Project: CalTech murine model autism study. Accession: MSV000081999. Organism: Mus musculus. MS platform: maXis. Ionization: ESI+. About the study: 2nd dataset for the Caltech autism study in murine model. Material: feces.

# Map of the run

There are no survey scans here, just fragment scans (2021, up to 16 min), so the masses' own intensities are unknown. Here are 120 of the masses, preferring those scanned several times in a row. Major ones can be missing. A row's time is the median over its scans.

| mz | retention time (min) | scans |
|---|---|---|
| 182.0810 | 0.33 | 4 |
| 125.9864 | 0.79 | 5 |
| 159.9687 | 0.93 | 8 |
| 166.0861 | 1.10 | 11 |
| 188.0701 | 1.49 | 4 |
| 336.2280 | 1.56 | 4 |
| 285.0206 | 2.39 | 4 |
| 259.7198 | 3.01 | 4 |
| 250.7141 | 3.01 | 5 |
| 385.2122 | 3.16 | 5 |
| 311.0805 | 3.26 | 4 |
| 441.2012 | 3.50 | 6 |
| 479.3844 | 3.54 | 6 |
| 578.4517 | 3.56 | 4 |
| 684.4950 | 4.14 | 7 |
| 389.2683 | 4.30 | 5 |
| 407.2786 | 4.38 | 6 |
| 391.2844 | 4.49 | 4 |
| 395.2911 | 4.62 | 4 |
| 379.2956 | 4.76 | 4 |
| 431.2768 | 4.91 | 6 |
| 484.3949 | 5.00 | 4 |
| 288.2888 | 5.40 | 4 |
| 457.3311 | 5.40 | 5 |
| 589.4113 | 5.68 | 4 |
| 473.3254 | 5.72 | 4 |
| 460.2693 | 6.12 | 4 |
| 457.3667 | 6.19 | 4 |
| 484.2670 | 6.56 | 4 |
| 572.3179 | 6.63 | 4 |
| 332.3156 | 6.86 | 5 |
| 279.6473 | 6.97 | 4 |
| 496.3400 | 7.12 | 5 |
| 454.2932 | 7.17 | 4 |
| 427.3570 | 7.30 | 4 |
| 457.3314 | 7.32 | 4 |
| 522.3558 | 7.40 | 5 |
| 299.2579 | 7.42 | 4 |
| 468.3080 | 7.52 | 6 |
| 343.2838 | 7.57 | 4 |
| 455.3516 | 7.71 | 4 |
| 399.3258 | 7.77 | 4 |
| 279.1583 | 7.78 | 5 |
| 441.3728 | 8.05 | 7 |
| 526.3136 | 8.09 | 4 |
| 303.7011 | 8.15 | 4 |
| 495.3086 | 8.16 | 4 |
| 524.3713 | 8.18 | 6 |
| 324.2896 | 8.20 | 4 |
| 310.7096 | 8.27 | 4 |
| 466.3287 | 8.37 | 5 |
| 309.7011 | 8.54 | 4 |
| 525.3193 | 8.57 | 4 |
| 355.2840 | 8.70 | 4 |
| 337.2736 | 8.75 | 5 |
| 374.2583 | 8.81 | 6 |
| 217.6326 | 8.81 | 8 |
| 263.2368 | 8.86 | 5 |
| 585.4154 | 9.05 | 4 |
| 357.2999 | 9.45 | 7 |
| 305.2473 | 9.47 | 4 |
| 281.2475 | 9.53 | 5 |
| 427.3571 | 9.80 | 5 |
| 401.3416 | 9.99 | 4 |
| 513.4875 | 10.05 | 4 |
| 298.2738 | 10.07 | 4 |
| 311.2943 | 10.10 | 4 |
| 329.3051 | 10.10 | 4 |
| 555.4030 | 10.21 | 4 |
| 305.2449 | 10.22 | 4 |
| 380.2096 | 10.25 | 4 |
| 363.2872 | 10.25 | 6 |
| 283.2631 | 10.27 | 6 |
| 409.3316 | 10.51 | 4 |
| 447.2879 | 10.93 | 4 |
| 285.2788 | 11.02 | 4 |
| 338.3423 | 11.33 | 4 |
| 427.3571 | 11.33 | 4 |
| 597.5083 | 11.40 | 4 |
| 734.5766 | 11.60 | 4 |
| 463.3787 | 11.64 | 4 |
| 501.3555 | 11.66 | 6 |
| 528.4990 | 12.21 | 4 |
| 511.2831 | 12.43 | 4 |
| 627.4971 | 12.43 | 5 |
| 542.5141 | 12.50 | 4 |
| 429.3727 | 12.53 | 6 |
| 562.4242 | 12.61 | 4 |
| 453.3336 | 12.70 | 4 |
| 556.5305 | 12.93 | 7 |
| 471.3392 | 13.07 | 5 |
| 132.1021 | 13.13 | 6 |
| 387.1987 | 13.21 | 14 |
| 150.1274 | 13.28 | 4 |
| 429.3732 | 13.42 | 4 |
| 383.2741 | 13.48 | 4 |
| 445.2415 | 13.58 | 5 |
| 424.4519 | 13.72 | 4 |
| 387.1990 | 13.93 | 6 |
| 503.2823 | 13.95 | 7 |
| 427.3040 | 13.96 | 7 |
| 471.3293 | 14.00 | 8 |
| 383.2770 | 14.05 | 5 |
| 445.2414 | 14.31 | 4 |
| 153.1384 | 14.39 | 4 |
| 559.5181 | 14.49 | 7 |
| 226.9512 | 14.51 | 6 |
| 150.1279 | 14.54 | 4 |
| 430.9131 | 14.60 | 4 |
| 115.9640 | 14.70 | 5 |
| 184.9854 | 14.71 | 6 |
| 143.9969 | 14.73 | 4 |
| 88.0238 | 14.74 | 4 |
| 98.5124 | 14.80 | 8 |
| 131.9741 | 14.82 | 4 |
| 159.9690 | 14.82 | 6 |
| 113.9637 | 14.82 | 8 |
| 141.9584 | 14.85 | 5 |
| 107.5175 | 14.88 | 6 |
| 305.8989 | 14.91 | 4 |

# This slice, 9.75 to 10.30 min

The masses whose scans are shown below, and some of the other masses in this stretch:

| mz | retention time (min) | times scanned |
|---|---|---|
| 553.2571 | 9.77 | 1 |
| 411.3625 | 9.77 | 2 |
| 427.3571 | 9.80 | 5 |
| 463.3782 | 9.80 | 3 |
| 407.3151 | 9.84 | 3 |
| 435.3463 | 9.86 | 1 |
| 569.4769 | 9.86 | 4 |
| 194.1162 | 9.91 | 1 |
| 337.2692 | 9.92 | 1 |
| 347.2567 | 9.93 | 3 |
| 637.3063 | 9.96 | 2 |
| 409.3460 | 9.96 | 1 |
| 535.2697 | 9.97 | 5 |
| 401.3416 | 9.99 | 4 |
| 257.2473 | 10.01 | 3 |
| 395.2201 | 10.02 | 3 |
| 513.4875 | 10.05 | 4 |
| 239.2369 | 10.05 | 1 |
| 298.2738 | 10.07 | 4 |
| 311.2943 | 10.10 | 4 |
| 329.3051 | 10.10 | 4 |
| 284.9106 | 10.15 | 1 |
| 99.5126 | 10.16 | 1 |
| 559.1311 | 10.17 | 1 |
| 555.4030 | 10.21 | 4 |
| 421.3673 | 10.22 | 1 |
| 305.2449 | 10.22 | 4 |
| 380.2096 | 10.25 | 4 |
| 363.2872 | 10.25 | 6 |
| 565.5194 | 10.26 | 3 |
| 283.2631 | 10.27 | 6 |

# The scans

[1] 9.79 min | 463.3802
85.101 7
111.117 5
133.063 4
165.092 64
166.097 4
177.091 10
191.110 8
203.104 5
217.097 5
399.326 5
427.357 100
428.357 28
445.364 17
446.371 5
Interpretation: Neutral losses: 2 H2O to 427.357. Tentatively Cc1c(C)c2c(c(C)c1O)CCC(C)(CCCC(C)CCCC(C)(O)CCCC(C)(C)O)O2 or a related isomer (C29H50O4, [M+H]+). Confidence 0.50. Likely class: Prenol lipids.
Chance of each structure for C29H50O4 [M+H]+: Cc1c(C)c2c(c(C)c1O)CCC(C)(CCCC(C)CCCC(C)(O)CCCC(C)(C)O)O2: 37%; CC1=C(C)C(=O)C(CCC(C)(O)CCCC(C)CCCC(C)CCCC(C)(C)O)=C(C)C1=O: 10%; Cc1c(C)c2c(c(C)c1O)CCC(C)(CCCC(C)CC(O)CC(C)CCCC(C)(C)O)O2: 9%; Cc1c(C)c2c(c(C)c1O)CC(O)C(C)(CCCC(C)CCCC(C)CCCC(C)CO)O2 (in silico): 4%; other: 40%

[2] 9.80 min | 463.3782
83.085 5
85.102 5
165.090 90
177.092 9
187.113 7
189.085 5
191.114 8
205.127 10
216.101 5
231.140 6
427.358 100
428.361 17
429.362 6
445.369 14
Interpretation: Neutral losses: H2O to 445.369, 2 H2O to 427.358. Assigned product ions: 427.358 C29H47O2+, 165.090 C10H13O2+. Tentatively Cc1c(C)c2c(c(C)c1O)CCC(C)(CCCC(C)CCCC(C)(O)CCCC(C)(C)O)O2 or a related isomer (C29H50O4, [M+H]+). Confidence 0.50. Likely class: Prenol lipids.
Chance of each structure for C29H50O4 [M+H]+: Cc1c(C)c2c(c(C)c1O)CCC(C)(CCCC(C)CCCC(C)(O)CCCC(C)(C)O)O2: 37%; CC1=C(C)C(=O)C(CCC(C)(O)CCCC(C)CCCC(C)CCCC(C)(C)O)=C(C)C1=O: 10%; Cc1c(C)c2c(c(C)c1O)CCC(C)(CCCC(C)CC(O)CC(C)CCCC(C)(C)O)O2: 9%; Cc1c(C)c2c(c(C)c1O)CC(O)C(C)(CCCC(C)CCCC(C)CCCC(C)CO)O2 (in silico): 4%; other: 40%

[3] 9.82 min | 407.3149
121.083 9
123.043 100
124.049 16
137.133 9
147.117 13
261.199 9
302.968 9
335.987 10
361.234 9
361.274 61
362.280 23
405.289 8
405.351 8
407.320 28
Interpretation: Neutral losses: C2H6O to 361.274. Fragment formulas: 361.274 C23H37O3+, 147.117 C11H15+, 123.043 C7H7O2+. Best ion formula, uncertain: C25H43O4+. Confidence 0.84.
Chance of each structure for C25H42O4 [M+H]+: 3-(3,4-dihydroxyphenyl)propyl hexadecanoate, CCCCCCCCCCCCCCCC(=O)OCCCc1ccc(O)c(O)c1: 4%; O=C(O)CCCCCCCCCCCCCCCCCCc1ccc(O)c(O)c1 (in silico): 4%; methyl 2-(3,4-dioctoxyphenyl)acetate, CCCCCCCCOc1ccc(CC(=O)OC)cc1OCCCCCCCC: 3%; other: 89%

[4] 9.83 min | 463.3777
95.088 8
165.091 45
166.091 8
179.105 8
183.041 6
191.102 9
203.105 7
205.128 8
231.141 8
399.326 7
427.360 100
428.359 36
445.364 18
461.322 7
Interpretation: Neutral losses: H2O to 445.364. Best ion formula, uncertain: C29H51O4+. This ion alone may not settle the call. Confidence 0.88.

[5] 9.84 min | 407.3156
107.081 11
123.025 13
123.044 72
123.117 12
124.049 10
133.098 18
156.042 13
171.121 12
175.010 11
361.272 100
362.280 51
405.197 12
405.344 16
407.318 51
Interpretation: Neutral losses: C2H6O to 361.272. Peaks explained: 361.272 C23H37O3+, 123.044 C7H7O2+. Best ion formula, uncertain: C25H43O4+. Confidence 0.80.
Chance of each structure for C25H42O4 [M+H]+: CCCCC1C=CC(C=CCCCCCCCC(=O)OCC)C(C(=O)OCC)C1: 8%; ethyl 2-hydroxy-4-methoxy-6-pentadecylbenzoate, CCCCCCCCCCCCCCCc1cc(OC)cc(O)c1C(=O)OCC: 4%; other: 88%

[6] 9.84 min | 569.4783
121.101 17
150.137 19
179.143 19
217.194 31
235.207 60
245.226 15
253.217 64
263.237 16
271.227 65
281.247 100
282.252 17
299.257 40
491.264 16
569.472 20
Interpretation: Small ions: 121.101 C9H13+. Formula: undetermined. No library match.

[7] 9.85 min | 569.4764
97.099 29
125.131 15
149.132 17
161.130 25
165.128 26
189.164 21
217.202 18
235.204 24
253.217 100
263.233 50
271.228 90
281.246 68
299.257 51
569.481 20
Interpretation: Assigned ions: 299.257 C18H35O3+, 281.246 C18H33O2+, 271.228 C16H31O3+, 253.217 C16H29O2+. Best ion formula, uncertain: C34H65O6+. Confidence 0.69.

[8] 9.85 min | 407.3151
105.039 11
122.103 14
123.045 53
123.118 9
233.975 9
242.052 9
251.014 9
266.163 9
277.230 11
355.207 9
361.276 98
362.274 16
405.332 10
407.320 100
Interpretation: Small ions: 123.118 C9H15+, 123.045 C7H7O2+. Formula: undetermined. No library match.

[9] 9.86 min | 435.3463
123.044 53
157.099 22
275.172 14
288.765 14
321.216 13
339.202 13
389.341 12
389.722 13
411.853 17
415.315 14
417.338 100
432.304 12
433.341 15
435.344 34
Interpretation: Neutral losses: CH2O2 to 389.341. Peaks explained: 417.338 C27H45O3+, 389.341 C26H45O2+, 123.044 C7H7O2+. Composition C27H47O4+; not identified further.

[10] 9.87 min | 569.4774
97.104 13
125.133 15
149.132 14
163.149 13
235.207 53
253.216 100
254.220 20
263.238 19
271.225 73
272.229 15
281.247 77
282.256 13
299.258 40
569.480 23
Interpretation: Fragment formulas: 281.247 C18H33O2+, 271.225 C16H31O3+, 253.216 C16H29O2+, 235.207 C16H27O+. Best ion formula, uncertain: C34H65O6+. Confidence 0.69.

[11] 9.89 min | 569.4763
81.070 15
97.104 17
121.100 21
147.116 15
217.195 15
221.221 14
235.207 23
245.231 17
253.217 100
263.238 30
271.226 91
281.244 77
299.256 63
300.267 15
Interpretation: Peaks explained: 299.256 C18H35O3+, 271.226 C16H31O3+, 263.238 C18H31O+, 253.217 C16H29O2+, 235.207 C16H27O+, 121.100 C9H13+. Best ion formula, uncertain: C34H65O6+. Confidence 0.69.

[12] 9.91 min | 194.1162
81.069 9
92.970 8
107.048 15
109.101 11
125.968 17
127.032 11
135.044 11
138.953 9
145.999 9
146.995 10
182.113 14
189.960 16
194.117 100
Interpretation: Best ion formula, uncertain: C11H16NO2+. This scan alone may not settle the call.

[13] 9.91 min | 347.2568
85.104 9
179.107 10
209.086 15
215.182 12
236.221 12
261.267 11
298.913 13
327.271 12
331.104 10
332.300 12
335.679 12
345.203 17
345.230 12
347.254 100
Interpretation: Best ion formula, uncertain: C20H36NaO3+. This ion alone may not settle the call. Some main peaks are unassigned, so the spectrum may be mixed.

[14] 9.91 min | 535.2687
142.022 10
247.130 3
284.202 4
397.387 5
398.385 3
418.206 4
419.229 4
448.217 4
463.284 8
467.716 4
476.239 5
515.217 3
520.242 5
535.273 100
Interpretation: Formula: undetermined. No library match.

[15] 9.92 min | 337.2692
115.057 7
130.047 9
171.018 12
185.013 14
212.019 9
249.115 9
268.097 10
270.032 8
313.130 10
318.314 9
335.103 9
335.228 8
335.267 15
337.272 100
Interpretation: Best ion formula, uncertain: C19H38NaO3+. This ion alone may not settle the call.

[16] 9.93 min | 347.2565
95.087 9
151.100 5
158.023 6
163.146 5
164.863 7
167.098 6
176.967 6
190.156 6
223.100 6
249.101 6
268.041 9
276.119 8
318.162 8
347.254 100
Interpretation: Best ion formula, uncertain: C20H36NaO3+. This ion alone may not settle the call.

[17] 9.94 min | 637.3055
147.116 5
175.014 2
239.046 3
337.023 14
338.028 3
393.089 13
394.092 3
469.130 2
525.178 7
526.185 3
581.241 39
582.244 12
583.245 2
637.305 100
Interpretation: Neutral losses: C4H8 to 581.241. Assigned ions: 581.241 C29H43O8P2+, 525.178 C25H35O8P2+, 393.089 C15H23O8P2+, 239.046 C11H12O4P+, 175.014 C6H8O4P+, 147.116 C11H15+. Best ion formula, uncertain: C33H51O8P2+. Confidence 0.58.
Chance of each structure for C33H50O8P2 [M+H]+: CC(C)(C)c1ccc(OP2(=O)OCC3(CO2)COP(=O)(Oc2ccc(C(C)(C)C)cc2C(C)(C)C)OC3)c(C(C)(C)C)c1: 28%; other: 72%

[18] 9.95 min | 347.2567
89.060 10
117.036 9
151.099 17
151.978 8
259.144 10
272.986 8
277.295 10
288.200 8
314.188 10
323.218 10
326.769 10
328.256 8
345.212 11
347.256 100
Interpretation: Best ion formula, uncertain: C20H36NaO3+. This ion alone may not settle the call.

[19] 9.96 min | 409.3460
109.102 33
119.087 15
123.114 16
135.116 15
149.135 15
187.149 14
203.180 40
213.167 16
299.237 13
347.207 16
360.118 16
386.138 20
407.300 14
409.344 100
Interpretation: Peaks explained: 203.180 C15H23+, 187.149 C14H19+, 135.116 C10H15+, 109.102 C8H13+. Best ion formula, uncertain: C29H45O+.

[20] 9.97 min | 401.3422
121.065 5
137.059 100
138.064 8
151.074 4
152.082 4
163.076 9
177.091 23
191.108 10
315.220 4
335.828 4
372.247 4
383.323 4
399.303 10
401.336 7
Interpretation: Composition C27H45O2+; not identified further. This scan alone may not settle the call. Confidence 0.91.
Chance of each structure for C27H44O2 [M+H]+: CC(=CCCC(C)CCCC1(C)CCc2cc(O)cc(C)c2O1)CCCC(C)C: 11%; CC(=CCCC1(C)CCc2cc(O)cc(C)c2O1)CCCC(C)CCCC(C)C: 10%; CC(C)=CCCC(C)CCCC(C)CCCC1(C)CCc2cc(O)cc(C)c2O1: 6%; other: 73%

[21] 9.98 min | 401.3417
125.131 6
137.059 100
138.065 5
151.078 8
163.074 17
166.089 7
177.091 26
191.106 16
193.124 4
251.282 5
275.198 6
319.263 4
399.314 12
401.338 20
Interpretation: Likely formula C27H44O2 ([M+H]+, ion C27H45O2+). Confidence 0.80.

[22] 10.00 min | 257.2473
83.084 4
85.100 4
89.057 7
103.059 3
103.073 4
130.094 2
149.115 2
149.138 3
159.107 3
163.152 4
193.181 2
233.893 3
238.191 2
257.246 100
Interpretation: Composition C16H33O2+; not identified further. May be an in-source fragment.

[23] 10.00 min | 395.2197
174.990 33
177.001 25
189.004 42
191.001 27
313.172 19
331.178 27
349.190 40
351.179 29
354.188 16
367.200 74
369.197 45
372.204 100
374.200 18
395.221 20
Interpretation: Likely iron adduct ion: FeC17H38N3O2Na+. Confidence 0.70.

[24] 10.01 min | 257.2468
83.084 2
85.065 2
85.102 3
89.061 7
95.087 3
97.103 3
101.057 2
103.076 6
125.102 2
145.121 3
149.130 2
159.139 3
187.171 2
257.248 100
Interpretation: Composition C16H33O2+; not identified further. This scan alone may not settle the call.

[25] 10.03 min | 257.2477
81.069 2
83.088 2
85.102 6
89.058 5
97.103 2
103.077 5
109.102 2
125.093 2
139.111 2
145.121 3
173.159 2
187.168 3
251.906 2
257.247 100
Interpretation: Assigned ions: 187.168 C11H23O2+, 85.102 C6H13+. Composition C16H33O2+; not identified further. May be an in-source fragment.

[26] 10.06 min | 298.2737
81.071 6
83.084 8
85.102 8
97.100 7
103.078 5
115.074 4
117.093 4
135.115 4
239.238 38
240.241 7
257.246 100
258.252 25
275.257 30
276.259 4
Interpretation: Best ion formula, uncertain: C18H36NO2+. This scan alone may not settle the call. Confidence 0.88.

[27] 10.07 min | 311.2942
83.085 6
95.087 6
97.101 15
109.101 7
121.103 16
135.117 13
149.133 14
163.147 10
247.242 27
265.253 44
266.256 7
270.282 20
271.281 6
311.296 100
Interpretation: Neutral losses: C2H6O to 265.253. Peaks explained: 265.253 C18H33O+, 247.242 C18H31+. Likely formula C20H38O2 ([M+H]+, ion C20H39O2+). Confidence 0.86. Likely class: Fatty Acyls.

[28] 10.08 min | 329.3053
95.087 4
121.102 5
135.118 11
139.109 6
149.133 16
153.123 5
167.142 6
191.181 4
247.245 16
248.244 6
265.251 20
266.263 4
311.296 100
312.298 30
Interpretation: Neutral losses: H2O to 311.296. Best ion formula, uncertain: C20H41O3+. This scan alone may not settle the call. Confidence 0.85.

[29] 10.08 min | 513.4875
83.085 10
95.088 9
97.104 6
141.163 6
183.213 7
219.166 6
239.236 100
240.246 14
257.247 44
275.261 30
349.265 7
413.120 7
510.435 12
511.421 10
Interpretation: Peaks explained: 257.247 C16H33O2+, 239.236 C16H31O+, 141.163 C10H21+, 83.085 C6H11+. Best ion formula, uncertain: C32H65O4+. Confidence 0.87.

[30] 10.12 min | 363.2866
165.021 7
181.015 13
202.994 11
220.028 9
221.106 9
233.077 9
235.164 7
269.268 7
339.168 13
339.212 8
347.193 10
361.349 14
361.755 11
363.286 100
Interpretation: Composition C21H40NaO3+; not identified further. This ion alone may not settle the call.

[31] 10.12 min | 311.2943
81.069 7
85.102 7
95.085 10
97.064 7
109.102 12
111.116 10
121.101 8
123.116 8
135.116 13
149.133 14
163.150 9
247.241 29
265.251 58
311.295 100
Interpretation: Neutral losses: C2H6O to 265.251. Fragment formulas: 265.251 C18H33O+, 247.241 C18H31+, 149.133 C11H17+, 135.116 C10H15+, 111.116 C8H15+, 109.102 C8H13+. Tentatively the lipid FA 18:1 ethyl ester (C20H38O2, [M+H]+). Confidence 0.51.

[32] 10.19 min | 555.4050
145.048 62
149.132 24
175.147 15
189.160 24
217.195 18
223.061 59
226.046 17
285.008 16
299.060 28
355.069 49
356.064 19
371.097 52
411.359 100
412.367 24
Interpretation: Best ion formula, uncertain: C35H55O5+. This scan alone may not settle the call. Confidence 0.81.

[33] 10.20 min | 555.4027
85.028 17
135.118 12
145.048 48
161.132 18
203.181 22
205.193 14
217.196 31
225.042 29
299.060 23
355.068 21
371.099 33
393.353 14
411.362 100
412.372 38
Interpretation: Neutral losses: C6H10O5 to 393.353. Best ion formula, uncertain: C35H55O5+. This scan alone may not settle the call. Confidence 0.81.

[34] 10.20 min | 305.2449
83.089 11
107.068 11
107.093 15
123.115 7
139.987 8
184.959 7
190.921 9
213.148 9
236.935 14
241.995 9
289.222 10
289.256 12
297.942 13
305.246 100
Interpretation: Best ion formula, uncertain: C20H33O2+. This scan alone may not settle the call.

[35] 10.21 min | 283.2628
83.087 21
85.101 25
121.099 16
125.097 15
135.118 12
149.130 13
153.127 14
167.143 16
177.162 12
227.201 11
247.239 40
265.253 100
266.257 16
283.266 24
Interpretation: Neutral losses: H2O to 265.253, C4H8 to 227.201. Composition C18H35O2+; not identified further. This scan alone may not settle the call. Confidence 0.97.

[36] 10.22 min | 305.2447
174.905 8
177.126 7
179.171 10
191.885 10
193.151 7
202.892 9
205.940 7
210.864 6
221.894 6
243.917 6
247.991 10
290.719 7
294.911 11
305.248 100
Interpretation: Best ion formula, uncertain: C20H33O2+. This scan alone may not settle the call.

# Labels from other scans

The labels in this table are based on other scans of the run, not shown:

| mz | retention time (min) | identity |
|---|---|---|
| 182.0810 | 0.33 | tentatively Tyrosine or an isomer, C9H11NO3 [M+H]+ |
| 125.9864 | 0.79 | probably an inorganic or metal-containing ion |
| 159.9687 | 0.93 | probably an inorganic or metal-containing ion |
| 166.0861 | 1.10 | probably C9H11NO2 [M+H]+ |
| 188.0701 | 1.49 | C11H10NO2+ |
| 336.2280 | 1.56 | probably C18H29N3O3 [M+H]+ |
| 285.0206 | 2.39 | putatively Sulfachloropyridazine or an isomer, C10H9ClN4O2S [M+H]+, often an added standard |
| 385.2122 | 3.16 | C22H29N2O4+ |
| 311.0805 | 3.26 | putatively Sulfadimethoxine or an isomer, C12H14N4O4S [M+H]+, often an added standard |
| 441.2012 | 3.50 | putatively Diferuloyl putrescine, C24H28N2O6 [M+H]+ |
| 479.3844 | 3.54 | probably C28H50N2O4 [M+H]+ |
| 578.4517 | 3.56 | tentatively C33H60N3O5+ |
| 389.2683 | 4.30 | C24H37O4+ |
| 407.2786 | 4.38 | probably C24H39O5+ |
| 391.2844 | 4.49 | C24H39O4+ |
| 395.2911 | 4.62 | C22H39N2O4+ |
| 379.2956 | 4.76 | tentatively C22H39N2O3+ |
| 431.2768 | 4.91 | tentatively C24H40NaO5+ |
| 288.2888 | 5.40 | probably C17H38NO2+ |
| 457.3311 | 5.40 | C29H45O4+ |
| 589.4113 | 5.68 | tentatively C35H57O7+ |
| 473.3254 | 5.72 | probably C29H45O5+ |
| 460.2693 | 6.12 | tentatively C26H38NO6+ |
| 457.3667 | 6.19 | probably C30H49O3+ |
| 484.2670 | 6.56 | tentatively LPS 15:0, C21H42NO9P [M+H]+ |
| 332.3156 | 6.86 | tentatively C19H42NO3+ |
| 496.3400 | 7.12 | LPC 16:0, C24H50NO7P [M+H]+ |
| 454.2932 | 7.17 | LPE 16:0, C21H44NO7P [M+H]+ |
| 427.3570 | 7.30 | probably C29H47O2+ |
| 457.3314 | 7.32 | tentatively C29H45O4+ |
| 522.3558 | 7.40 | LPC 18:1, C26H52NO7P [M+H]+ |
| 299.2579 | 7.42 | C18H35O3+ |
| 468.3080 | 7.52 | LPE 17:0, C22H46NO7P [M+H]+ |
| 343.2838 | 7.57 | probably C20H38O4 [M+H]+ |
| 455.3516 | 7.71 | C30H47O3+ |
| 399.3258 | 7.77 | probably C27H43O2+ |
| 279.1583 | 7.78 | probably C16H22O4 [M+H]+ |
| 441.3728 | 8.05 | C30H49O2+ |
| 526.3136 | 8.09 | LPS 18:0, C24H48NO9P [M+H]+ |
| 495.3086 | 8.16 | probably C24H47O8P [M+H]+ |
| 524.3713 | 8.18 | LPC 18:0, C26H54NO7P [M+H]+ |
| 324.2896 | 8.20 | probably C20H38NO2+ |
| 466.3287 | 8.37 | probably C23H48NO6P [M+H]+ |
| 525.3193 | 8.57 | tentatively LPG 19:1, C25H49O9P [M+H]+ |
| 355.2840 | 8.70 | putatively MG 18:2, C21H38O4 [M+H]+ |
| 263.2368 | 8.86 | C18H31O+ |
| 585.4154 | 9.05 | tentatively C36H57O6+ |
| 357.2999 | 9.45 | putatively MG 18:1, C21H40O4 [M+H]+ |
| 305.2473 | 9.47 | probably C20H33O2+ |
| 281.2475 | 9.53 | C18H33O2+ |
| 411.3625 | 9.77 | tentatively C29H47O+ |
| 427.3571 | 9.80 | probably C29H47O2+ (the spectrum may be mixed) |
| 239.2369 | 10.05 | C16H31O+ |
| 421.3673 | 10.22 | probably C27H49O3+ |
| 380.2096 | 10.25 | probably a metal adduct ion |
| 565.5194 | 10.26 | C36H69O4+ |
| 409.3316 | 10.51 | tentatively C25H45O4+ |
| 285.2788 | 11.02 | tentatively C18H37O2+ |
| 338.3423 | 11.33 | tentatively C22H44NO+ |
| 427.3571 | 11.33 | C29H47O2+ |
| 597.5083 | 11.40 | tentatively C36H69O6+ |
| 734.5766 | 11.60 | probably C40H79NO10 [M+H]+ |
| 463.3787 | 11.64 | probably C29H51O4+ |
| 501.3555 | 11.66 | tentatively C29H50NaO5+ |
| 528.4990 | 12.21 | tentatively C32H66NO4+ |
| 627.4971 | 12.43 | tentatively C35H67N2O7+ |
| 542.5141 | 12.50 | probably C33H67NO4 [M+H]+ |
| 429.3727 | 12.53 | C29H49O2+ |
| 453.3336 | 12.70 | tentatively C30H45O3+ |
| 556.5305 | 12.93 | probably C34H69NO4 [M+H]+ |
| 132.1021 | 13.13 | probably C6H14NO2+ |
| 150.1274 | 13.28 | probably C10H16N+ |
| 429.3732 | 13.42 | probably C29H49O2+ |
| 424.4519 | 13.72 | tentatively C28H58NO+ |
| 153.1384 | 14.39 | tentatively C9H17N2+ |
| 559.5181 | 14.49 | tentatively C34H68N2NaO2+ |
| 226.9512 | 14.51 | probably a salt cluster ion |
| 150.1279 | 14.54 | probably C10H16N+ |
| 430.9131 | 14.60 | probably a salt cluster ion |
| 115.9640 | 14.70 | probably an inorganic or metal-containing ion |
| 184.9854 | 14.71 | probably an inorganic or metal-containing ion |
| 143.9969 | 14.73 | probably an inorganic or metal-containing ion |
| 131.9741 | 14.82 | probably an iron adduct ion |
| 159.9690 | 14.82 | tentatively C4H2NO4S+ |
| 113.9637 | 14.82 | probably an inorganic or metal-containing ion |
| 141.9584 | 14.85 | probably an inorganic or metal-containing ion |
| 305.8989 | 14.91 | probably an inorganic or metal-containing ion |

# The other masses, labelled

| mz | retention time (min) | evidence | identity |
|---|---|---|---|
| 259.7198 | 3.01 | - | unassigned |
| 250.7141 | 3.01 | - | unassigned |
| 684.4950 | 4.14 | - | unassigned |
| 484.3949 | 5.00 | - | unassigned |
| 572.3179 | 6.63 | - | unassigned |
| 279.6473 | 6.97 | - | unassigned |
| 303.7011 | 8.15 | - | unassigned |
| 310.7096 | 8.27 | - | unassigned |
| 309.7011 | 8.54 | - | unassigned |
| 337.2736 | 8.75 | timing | probably [M+H-H2O]+ of the molecule that gives 355.2840 (putatively MG 18:2) |
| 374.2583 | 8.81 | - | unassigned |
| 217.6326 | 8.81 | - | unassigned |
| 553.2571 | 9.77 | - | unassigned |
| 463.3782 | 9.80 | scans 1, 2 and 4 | tentatively Cc1c(C)c2c(c(C)c1O)CCC(C)(CCCC(C)CCCC(C)(O)CCCC(C)(C)O)O2 or an isomer, C29H50O4 [M+H]+ |
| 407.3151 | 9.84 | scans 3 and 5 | tentatively C25H43O4+ |
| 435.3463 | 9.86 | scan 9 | probably C27H47O4+ |
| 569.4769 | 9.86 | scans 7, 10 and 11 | tentatively C34H65O6+ |
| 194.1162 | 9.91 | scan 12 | tentatively C11H16NO2+ |
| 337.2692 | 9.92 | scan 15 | tentatively C19H38NaO3+ |
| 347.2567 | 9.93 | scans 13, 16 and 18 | tentatively C20H36NaO3+ (the spectrum may be mixed) |
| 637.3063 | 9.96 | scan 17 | tentatively C33H51O8P2+ |
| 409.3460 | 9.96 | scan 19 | tentatively C29H45O+ |
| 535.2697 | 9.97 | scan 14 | unassigned |
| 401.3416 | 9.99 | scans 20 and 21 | probably C27H44O2 [M+H]+ |
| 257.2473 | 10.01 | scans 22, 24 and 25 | probably C16H33O2+ |
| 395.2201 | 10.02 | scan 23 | probably an iron adduct ion |
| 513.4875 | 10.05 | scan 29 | tentatively C32H65O4+ |
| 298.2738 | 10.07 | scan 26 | tentatively C18H36NO2+ |
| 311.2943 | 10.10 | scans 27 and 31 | tentatively FA 18:1 ethyl ester, C20H38O2 [M+H]+ |
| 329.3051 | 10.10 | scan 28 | tentatively C20H41O3+ |
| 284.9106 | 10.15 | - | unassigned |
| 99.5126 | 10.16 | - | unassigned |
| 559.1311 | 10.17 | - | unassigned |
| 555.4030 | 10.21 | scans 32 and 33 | tentatively C35H55O5+ |
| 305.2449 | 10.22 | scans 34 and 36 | tentatively C20H33O2+ |
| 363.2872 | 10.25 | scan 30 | probably C21H40NaO3+ |
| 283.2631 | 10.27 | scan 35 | probably C18H35O2+ |
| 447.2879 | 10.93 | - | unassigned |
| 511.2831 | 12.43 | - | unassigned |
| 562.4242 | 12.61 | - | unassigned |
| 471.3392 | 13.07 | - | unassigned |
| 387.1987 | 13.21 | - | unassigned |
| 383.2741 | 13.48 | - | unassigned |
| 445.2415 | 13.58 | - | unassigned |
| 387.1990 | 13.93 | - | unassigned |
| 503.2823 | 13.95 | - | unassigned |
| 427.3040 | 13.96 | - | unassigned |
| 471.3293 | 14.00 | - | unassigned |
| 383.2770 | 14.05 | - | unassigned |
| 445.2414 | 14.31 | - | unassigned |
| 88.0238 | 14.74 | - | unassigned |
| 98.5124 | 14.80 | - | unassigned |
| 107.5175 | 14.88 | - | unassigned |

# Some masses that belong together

- At 8.70 min, 2 masses probably come from one molecule, putatively MG 18:2 (C21H38O4): 355.2840 [M+H]+ and 337.2736 [M+H-H2O]+.